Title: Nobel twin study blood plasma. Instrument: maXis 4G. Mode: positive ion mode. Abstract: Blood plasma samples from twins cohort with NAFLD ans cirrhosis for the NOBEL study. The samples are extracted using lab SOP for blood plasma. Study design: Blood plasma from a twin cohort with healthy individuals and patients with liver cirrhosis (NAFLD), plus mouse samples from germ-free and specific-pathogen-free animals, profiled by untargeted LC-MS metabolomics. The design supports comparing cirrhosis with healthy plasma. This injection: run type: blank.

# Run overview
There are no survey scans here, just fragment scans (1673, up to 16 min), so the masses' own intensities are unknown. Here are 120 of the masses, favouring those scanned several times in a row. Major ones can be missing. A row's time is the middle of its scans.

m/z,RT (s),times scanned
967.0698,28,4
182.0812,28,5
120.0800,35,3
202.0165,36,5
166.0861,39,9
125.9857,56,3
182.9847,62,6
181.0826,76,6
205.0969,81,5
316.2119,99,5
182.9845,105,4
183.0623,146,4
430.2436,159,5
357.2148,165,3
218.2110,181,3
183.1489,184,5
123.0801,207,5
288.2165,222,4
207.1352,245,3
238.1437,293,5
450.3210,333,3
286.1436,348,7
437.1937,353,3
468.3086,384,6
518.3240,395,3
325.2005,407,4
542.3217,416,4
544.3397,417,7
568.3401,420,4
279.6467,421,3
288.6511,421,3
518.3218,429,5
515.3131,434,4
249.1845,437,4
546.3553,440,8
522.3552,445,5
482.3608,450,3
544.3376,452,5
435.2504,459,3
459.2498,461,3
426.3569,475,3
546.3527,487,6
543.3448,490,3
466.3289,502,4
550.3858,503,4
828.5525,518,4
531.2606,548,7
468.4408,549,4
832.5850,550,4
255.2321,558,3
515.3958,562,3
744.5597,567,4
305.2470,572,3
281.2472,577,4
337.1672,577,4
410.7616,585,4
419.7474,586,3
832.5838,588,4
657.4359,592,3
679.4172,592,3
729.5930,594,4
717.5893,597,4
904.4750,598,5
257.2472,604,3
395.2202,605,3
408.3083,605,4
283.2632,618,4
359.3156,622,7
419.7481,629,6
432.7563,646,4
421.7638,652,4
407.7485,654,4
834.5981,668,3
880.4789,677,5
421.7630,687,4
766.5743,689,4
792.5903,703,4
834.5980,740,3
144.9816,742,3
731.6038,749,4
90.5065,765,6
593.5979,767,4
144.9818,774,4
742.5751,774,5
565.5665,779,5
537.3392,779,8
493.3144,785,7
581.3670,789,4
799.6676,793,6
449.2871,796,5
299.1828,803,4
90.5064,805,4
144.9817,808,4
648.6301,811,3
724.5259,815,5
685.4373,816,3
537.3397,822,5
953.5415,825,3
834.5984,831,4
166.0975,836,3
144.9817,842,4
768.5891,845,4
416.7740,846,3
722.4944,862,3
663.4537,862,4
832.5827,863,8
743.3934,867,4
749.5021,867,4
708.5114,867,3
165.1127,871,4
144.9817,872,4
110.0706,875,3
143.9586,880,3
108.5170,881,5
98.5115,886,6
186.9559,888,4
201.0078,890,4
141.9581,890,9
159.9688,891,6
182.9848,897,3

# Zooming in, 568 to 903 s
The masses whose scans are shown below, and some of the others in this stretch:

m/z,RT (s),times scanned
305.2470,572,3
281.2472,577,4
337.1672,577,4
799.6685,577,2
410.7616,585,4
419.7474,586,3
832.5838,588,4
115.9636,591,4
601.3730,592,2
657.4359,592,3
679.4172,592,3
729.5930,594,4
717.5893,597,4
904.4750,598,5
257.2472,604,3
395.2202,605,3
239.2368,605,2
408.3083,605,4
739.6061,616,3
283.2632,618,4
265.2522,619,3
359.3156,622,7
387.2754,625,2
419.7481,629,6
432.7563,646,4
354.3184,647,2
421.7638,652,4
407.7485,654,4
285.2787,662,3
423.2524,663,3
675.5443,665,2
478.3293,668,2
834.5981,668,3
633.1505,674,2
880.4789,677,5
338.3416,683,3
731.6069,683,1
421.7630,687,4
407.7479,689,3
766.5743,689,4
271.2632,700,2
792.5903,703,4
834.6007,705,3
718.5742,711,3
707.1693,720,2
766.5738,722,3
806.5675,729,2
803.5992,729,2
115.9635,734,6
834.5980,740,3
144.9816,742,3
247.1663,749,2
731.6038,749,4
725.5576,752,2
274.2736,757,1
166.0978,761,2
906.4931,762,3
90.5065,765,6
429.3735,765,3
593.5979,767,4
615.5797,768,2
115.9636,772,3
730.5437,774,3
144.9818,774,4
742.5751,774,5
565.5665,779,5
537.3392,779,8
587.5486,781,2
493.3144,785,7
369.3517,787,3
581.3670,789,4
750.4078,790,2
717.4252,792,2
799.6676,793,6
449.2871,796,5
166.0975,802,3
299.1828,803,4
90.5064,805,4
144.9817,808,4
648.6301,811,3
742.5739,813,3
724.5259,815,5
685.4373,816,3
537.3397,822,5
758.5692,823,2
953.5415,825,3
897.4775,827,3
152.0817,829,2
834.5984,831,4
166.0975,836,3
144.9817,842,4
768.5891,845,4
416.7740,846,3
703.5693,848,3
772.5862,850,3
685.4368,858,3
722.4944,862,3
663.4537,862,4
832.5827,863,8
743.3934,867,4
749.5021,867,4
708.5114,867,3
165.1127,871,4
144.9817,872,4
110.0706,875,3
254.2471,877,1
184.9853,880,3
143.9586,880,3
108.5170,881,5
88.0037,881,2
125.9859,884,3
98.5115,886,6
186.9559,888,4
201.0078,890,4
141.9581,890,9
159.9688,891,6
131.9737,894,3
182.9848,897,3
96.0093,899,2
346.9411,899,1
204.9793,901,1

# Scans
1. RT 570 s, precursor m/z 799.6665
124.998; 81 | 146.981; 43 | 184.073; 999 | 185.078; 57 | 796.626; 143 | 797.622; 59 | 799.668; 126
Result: Ion C46H92N2O6P+, likely [M+H]+ of C46H91N2O6P; structure open. (p = 0.95) Class: Sphingolipids.

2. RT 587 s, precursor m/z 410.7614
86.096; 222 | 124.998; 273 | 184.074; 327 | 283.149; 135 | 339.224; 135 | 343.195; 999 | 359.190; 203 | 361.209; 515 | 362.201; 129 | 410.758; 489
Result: By mass alone: 86.096 C5H12N+.

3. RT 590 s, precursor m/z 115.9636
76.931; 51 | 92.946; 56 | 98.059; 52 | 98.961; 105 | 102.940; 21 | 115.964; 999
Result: Reads as inorganic or metal-containing ion. (p = 0.65)

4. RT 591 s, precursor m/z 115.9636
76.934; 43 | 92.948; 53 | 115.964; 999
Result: Reads as inorganic or metal-containing ion. A better scan would help confirm this. (p = 0.78)

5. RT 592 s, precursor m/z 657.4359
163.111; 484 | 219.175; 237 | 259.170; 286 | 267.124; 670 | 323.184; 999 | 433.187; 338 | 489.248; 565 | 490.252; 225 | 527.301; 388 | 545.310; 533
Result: Tentatively CC(C)(C)c1cc(CCC(=O)OCC(CO)(CO)COC(=O)CCc2cc(C(C)(C)C)c(O)c(C(C)(C)C)c2)cc(C(C)(C)C)c1O (C39H60O8, [M+H]+). (p = 0.59). Class: Benzene and substituted derivatives.
Chance of each structure for C39H60O8 [M+H]+: CC(C)(C)c1cc(CCC(=O)OCC(CO)(CO)COC(=O)CCc2cc(C(C)(C)C)c(O)c(C(C)(C)C)c2)cc(C(C)(C)C)c1O: 0.59; CC(C)(C)c1cc(CCC(=O)OCC(C)(COC(=O)CCc2cc(C(C)(C)C)c(O)c(C(C)(C)C)c2)C(O)O)cc(C(C)(C)C)c1O: 0.04; something else: 0.37

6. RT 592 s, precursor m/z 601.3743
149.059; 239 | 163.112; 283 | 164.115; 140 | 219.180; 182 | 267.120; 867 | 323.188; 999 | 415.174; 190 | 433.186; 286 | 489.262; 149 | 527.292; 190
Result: Best ion formula, uncertain: C35H53O8+. A better scan would help confirm this.

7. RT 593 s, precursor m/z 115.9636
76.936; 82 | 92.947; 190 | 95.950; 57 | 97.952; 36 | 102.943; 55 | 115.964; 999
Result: Reads as inorganic or metal-containing ion. (p = 0.65)

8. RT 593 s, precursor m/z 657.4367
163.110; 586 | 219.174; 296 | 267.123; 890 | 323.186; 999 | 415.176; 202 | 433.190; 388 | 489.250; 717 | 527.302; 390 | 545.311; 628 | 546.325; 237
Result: Best ion formula, uncertain: C39H61O8+. A better scan would help confirm this.

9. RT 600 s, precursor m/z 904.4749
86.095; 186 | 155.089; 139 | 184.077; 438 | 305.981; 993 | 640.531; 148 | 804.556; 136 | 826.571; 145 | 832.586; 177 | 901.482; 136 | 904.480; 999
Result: By mass alone: 86.095 C5H12N+.

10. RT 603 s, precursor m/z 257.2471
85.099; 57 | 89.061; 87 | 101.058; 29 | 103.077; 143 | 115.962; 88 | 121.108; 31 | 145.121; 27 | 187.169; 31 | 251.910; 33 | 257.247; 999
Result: Best ion formula, uncertain: C16H33O2+.

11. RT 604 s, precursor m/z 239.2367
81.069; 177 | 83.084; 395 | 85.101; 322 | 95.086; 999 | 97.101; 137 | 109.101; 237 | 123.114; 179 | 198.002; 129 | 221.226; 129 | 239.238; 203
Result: Losses from the precursor: H2O to 221.226. Composition C16H31O+; not identified further. A better scan would help confirm this.

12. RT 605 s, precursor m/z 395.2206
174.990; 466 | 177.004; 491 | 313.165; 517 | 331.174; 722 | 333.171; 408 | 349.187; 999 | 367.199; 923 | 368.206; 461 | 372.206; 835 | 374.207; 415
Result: Likely iron adduct ion: FeC17H38N3O2Na+. (p = 0.70)

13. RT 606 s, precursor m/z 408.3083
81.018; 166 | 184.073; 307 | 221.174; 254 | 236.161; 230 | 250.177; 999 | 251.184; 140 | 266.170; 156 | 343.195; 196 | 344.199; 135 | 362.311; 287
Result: No annotation.

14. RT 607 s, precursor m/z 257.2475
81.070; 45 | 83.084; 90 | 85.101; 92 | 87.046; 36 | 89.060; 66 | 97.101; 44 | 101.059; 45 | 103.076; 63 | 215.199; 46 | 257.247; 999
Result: Composition C16H33O2+; not identified further.

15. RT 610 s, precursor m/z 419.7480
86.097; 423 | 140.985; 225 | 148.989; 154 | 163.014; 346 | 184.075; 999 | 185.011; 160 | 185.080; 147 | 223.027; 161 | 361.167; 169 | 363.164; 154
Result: By mass alone: 86.097 C5H12N+.

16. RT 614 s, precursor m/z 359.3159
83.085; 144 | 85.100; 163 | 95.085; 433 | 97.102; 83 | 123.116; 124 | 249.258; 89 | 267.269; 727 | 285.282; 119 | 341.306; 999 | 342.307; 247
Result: Losses from the precursor: H2O to 341.306. Likely the lipid MG 18:0 (C21H42O4, [M+H]+). A better scan would help confirm this. (p = 0.72)

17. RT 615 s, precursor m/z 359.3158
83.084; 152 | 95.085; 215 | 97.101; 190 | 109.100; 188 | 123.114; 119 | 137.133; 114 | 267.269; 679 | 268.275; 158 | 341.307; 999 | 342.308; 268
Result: Composition C21H43O4+; not identified further. A better scan would help confirm this.

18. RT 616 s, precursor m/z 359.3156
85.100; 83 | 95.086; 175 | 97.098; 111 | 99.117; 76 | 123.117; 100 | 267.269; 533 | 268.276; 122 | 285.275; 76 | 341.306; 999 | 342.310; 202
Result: Composition C21H43O4+; not identified further. A better scan would help confirm this.

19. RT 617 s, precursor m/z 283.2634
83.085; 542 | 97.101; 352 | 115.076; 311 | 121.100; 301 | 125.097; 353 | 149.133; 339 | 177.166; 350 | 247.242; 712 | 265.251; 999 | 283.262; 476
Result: Losses from the precursor: 2 H2O to 247.242. Ion C18H35O2+, likely [M+H]+ of C18H34O2; structure open. A better scan would help confirm this. (p = 0.87)

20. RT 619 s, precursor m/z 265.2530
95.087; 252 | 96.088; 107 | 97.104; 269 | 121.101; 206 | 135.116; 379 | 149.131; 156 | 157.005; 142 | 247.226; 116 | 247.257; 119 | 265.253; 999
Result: Comes out with scan 19, and the two masses fit one molecule, C18H34O2, as [M+H]+ there and [M+H-H2O]+ here. That would make the ion C18H33O+.

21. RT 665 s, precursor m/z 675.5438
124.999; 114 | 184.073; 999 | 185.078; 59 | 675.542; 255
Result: [M+H]+ of SM 32:1;O2, C37H75N2O6P. (p = 0.96)

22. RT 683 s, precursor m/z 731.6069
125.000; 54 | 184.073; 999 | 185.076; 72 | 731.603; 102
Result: Composition C41H84N2O6P+; not identified further. (p = 1.00) Class: Sphingolipids.

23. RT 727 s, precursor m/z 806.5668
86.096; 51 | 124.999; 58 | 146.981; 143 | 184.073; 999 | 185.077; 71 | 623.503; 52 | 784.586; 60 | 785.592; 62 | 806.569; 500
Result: Ion C46H81NO8P+, likely [M+H]+ of C46H80NO8P; structure open. (p = 0.94) Class: Glycerophospholipids.

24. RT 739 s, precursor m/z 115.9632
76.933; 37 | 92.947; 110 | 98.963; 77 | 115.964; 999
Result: Reads as inorganic or metal-containing ion. (p = 0.80)

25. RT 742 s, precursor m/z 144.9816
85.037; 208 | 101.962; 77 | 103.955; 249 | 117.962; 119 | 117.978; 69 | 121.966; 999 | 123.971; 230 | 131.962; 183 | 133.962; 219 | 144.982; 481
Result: Reads as inorganic or metal-containing ion. (p = 0.80)

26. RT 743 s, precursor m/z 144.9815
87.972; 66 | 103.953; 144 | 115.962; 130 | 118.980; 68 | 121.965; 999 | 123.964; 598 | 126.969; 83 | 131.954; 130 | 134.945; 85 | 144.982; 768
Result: Reads as inorganic or metal-containing ion. (p = 0.65)

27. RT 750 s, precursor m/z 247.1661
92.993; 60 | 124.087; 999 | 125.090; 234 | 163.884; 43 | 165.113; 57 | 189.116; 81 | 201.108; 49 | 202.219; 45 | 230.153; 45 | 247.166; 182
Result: Composition C12H19N6+; not identified further. A better scan would help confirm this. (p = 0.97)

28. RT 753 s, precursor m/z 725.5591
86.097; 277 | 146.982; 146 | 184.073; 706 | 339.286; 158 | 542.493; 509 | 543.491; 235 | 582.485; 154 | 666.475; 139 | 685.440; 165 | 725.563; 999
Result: By mass alone: 86.097 C5H12N+.

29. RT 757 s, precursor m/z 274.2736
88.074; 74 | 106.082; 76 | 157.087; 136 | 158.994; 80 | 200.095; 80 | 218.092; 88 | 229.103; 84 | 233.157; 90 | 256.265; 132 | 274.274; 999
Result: Best ion formula, uncertain: C16H36NO2+.

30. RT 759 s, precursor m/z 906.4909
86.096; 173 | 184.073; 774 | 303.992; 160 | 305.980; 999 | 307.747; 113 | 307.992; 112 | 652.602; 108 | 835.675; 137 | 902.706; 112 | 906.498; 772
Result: By mass alone: 86.096 C5H12N+.

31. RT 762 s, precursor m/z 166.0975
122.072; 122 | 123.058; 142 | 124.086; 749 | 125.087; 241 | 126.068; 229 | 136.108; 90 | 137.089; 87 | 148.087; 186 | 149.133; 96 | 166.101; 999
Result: Losses from the precursor: H2O to 148.087, C2H2O to 124.086. By mass alone: 124.086 C6H10N3+.

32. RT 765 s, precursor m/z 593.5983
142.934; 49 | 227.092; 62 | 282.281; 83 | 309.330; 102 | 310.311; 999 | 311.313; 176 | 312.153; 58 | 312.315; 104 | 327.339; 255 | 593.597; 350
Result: Tentatively CCCCCCCCCCCCCCCCCC(=O)NCCNC(=O)CCCCCCCCCCCCCCCCC or a related isomer (C38H76N2O2, [M+H]+). (p = 0.68) Class: Fatty Acyls.

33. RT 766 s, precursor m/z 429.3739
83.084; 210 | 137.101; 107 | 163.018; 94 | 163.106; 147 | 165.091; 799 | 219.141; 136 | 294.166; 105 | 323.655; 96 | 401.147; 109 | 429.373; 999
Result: Composition C29H49O2+; not identified further. A better scan would help confirm this.

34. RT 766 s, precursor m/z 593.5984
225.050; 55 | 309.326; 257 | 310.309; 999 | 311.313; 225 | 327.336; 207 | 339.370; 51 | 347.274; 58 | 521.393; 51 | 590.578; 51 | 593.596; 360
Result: Tentatively CCCCCCCCCCCCCCCCCC(=O)NCCNC(=O)CCCCCCCCCCCCCCCCC or a related isomer (C38H76N2O2, [M+H]+). A better scan would help confirm this. (p = 0.50)

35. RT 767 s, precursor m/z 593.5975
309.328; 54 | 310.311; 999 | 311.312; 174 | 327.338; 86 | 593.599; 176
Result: Tentatively CCCCCCCCCCCCCCCCCC(=O)NCCNC(=O)CCCCCCCCCCCCCCCCC or a related isomer (C38H76N2O2, [M+H]+). A better scan would help confirm this. (p = 0.62)

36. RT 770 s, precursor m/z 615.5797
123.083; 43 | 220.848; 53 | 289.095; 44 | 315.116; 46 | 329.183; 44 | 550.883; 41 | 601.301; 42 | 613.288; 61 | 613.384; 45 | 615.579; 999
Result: Appears at about the same time as scan 32, and together they fit one molecule, C38H76N2O2, as [M+H]+ there and [M+Na]+ here. That would make the ion C38H76N2NaO2+.

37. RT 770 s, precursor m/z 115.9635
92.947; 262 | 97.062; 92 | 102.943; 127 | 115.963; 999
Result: Reads as inorganic or metal-containing ion. A better scan would help confirm this. (p = 0.78)

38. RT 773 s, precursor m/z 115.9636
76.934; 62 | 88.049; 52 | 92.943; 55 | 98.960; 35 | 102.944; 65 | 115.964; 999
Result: Reads as inorganic or metal-containing ion. (p = 0.65)

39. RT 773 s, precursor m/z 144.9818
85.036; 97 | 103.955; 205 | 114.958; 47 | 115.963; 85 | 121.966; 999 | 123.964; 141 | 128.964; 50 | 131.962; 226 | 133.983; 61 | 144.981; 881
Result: Reads as inorganic or metal-containing ion. (p = 0.80)

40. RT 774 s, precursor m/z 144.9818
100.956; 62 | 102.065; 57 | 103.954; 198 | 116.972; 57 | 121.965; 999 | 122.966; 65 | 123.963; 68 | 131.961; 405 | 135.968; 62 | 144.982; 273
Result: Reads as inorganic or metal-containing ion. (p = 0.80)

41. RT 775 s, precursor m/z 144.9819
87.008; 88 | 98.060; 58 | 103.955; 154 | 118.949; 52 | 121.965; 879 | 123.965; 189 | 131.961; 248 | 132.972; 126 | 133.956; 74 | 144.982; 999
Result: Reads as inorganic or metal-containing ion. (p = 0.80)

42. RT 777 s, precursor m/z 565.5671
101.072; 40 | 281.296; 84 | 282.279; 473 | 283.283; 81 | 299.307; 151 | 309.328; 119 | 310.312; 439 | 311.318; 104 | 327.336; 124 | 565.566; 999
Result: Composition C36H73N2O2+; not identified further. A better scan would help confirm this.

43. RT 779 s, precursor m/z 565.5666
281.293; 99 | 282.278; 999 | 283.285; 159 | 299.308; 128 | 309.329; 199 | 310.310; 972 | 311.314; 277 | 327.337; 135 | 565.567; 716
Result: Likely N-[2-(hexadecanoylamino)ethyl]octadecanamide, CCCCCCCCCCCCCCCCCC(=O)NCCNC(=O)CCCCCCCCCCCCCCC or a close isomer (C36H72N2O2, [M+H]+). (p = 0.73) Class: Fatty Acyls.

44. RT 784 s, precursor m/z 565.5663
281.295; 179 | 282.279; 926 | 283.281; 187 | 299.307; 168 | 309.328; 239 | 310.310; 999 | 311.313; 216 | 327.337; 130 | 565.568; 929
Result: Likely N-[2-(hexadecanoylamino)ethyl]octadecanamide, CCCCCCCCCCCCCCCCCC(=O)NCCNC(=O)CCCCCCCCCCCCCCC or a close isomer (C36H72N2O2, [M+H]+). (p = 0.74) Class: Fatty Acyls. A better scan would help confirm this.

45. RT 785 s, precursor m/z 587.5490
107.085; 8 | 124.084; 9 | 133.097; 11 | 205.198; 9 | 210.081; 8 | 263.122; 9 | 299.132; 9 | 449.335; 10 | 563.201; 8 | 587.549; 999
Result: Comes out with scan 43, and together they fit one molecule, C36H72N2O2, as [M+H]+ there and [M+Na]+ here. So this ion is probably C36H72N2NaO2+.

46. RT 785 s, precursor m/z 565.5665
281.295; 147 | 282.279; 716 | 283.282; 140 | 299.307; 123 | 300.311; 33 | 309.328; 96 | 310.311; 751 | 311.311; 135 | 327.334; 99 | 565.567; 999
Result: Likely N-[2-(hexadecanoylamino)ethyl]octadecanamide, CCCCCCCCCCCCCCCCCC(=O)NCCNC(=O)CCCCCCCCCCCCCCC or a close isomer (C36H72N2O2, [M+H]+). (p = 0.73) Class: Fatty Acyls.

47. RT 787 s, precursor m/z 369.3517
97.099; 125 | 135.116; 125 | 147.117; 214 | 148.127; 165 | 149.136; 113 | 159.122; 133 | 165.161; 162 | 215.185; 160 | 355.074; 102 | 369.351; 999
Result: Composition C27H45+; not identified further. A better scan would help confirm this.

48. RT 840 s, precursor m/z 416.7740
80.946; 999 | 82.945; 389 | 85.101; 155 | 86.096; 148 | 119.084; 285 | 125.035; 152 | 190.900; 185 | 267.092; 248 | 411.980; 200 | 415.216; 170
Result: By mass alone: 86.096 C5H12N+, 85.101 C6H13+.

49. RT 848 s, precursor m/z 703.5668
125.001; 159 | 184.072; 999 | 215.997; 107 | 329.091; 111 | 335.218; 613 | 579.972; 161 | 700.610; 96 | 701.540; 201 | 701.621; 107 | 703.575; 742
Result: Not annotated.

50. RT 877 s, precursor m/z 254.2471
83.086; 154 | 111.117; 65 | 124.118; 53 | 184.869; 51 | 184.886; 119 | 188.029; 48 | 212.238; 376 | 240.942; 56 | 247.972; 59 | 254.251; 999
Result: By mass alone: 111.117 C8H15+, 83.086 C6H11+.

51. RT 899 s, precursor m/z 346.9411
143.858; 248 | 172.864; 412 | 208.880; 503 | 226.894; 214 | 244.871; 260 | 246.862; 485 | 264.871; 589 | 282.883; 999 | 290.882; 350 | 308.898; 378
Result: Reads as inorganic or metal-containing ion. (p = 0.65)

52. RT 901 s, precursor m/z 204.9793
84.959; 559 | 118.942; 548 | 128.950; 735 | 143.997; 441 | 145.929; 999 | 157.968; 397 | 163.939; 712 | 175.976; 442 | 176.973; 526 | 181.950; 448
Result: Reads as inorganic or metal-containing ion. (p = 0.65)

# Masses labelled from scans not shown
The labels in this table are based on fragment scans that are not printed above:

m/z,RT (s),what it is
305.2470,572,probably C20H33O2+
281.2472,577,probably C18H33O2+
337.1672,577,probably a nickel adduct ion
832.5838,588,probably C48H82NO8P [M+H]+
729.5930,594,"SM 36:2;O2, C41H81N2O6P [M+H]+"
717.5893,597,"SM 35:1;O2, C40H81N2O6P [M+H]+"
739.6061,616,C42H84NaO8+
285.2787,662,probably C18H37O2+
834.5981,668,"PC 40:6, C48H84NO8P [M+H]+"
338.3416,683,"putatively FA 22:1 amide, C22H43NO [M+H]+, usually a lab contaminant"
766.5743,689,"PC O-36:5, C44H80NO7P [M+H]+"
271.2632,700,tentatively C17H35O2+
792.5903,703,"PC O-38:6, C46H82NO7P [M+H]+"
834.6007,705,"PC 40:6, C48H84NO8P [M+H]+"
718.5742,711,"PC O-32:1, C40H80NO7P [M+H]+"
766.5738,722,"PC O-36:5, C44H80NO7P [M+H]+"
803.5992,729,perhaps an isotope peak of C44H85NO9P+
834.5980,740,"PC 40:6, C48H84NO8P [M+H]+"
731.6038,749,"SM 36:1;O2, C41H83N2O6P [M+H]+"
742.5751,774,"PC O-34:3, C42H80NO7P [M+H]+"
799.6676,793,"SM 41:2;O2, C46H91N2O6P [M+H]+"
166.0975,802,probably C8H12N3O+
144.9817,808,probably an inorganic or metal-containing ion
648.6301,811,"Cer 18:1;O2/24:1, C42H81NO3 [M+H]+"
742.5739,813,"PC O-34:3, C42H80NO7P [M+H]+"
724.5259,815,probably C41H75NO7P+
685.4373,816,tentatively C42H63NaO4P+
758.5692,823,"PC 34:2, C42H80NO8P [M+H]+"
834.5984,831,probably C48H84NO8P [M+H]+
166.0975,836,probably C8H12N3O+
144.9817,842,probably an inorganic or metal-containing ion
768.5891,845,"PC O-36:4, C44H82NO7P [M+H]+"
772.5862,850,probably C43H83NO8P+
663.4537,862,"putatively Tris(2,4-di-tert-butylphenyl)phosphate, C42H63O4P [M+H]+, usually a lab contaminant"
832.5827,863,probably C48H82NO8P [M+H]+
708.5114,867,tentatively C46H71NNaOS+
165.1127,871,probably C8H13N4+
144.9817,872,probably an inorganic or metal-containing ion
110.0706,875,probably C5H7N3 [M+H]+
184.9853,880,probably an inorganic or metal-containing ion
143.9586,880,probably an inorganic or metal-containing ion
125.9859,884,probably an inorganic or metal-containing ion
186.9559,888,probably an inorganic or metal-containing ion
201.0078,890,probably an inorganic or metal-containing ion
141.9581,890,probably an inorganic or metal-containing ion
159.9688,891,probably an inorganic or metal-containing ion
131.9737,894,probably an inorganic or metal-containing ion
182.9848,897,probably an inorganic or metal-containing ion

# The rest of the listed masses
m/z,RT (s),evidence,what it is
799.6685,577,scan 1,probably C46H91N2O6P [M+H]+
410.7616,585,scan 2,unknown
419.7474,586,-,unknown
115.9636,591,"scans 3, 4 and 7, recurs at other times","probably an inorganic or metal-containing ion (perhaps background, or a peak's tail)"
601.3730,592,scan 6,tentatively C35H53O8+
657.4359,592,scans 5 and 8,"tentatively CC(C)(C)c1cc(CCC(=O)OCC(CO)(CO)COC(=O)CCc2cc(C(C)(C)C)c(O)c(C(C)(C)C)c2)cc(C(C)(C)C)c1O, C39H60O8 [M+H]+, usually a lab contaminant"
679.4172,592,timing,"probably [M+Na]+ of the molecule that gives 657.4359 (C39H60O8), usually a lab contaminant"
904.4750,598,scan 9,unknown
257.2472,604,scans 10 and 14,tentatively C16H33O2+
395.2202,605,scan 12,probably an iron adduct ion
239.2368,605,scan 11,probably C16H31O+
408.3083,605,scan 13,unknown
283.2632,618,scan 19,probably C18H34O2 [M+H]+
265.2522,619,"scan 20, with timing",probably [M+H-H2O]+ of the molecule that gives 283.2632 (C18H34O2)
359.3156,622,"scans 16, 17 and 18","likely MG 18:0, C21H42O4 [M+H]+"
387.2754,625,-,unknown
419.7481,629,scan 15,unknown
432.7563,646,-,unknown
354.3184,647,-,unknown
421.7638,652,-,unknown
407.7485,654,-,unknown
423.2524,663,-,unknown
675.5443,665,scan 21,"SM 32:1;O2, C37H75N2O6P [M+H]+"
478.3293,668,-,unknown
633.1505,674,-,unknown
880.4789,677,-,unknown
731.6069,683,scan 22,C41H84N2O6P+
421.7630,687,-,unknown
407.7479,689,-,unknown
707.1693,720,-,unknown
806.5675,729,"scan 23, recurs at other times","probably C46H80NO8P [M+H]+ (perhaps background, or a peak's tail)"
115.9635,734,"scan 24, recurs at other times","probably an inorganic or metal-containing ion (perhaps background, or a peak's tail)"
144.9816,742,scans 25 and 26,probably an inorganic or metal-containing ion
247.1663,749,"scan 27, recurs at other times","probably C12H19N6+ (perhaps background, or a peak's tail)"
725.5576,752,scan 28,unknown
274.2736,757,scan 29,tentatively C16H36NO2+
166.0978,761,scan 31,unknown
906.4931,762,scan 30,unknown
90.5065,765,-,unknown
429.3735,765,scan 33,probably C29H49O2+
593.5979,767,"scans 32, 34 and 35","tentatively CCCCCCCCCCCCCCCCCC(=O)NCCNC(=O)CCCCCCCCCCCCCCCCC or an isomer, C38H76N2O2 [M+H]+, usually a lab contaminant"
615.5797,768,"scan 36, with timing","probably [M+Na]+ of the molecule that gives 593.5979 (C38H76N2O2), usually a lab contaminant"
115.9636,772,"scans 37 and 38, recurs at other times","probably an inorganic or metal-containing ion (perhaps background, or a peak's tail)"
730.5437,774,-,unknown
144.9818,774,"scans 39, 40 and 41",probably an inorganic or metal-containing ion
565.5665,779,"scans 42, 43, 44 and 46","likely N-[2-(hexadecanoylamino)ethyl]octadecanamide or an isomer, C36H72N2O2 [M+H]+, usually a lab contaminant"
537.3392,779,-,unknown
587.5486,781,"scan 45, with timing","probably [M+Na]+ of the molecule that gives 565.5665 (likely N-[2-(hexadecanoylamino)ethyl]octadecanamide or an isomer), usually a lab contaminant"
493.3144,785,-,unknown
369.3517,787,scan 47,probably C27H45+
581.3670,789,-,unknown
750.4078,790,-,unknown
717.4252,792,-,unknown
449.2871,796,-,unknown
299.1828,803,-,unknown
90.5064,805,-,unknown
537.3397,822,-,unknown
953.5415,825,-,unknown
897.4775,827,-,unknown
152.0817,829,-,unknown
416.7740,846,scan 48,unknown
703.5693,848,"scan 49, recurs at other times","unknown (perhaps background, or a peak's tail)"
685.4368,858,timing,"probably [M+Na]+ of the molecule that gives 663.4537 (putatively Tris(2,4-di-tert-butylphenyl)phosphate), usually a lab contaminant"
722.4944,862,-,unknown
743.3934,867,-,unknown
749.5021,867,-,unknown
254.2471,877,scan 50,unknown
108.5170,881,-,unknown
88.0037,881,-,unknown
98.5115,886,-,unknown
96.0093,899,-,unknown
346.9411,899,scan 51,probably an inorganic or metal-containing ion
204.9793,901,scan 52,probably an inorganic or metal-containing ion

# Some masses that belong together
- At 592 s, 2 masses probably come from one molecule, tentatively CC(C)(C)c1cc(CCC(=O)OCC(CO)(CO)COC(=O)CCc2cc(C(C)(C)C)c(O)c(C(C)(C)C)c2)cc(C(C)(C)C)c1O (C39H60O8), usually a lab contaminant: 657.4359 [M+H]+ and 679.4172 [M+Na]+.
- At 618 s, 2 masses probably come from one molecule, C18H34O2: 283.2632 [M+H]+ and 265.2522 [M+H-H2O]+.
- At 767 s, 2 masses probably come from one molecule, tentatively CCCCCCCCCCCCCCCCCC(=O)NCCNC(=O)CCCCCCCCCCCCCCCCC or an isomer (C38H76N2O2), usually a lab contaminant: 593.5979 [M+H]+ and 615.5797 [M+Na]+.
- At 779 s, 2 masses probably come from one molecule, likely N-[2-(hexadecanoylamino)ethyl]octadecanamide or an isomer (C36H72N2O2), usually a lab contaminant: 565.5665 [M+H]+ and 587.5486 [M+Na]+.
- At 862 s, 2 masses probably come from one molecule, putatively Tris(2,4-di-tert-butylphenyl)phosphate (C42H63O4P), usually a lab contaminant: 663.4537 [M+H]+ and 685.4368 [M+Na]+.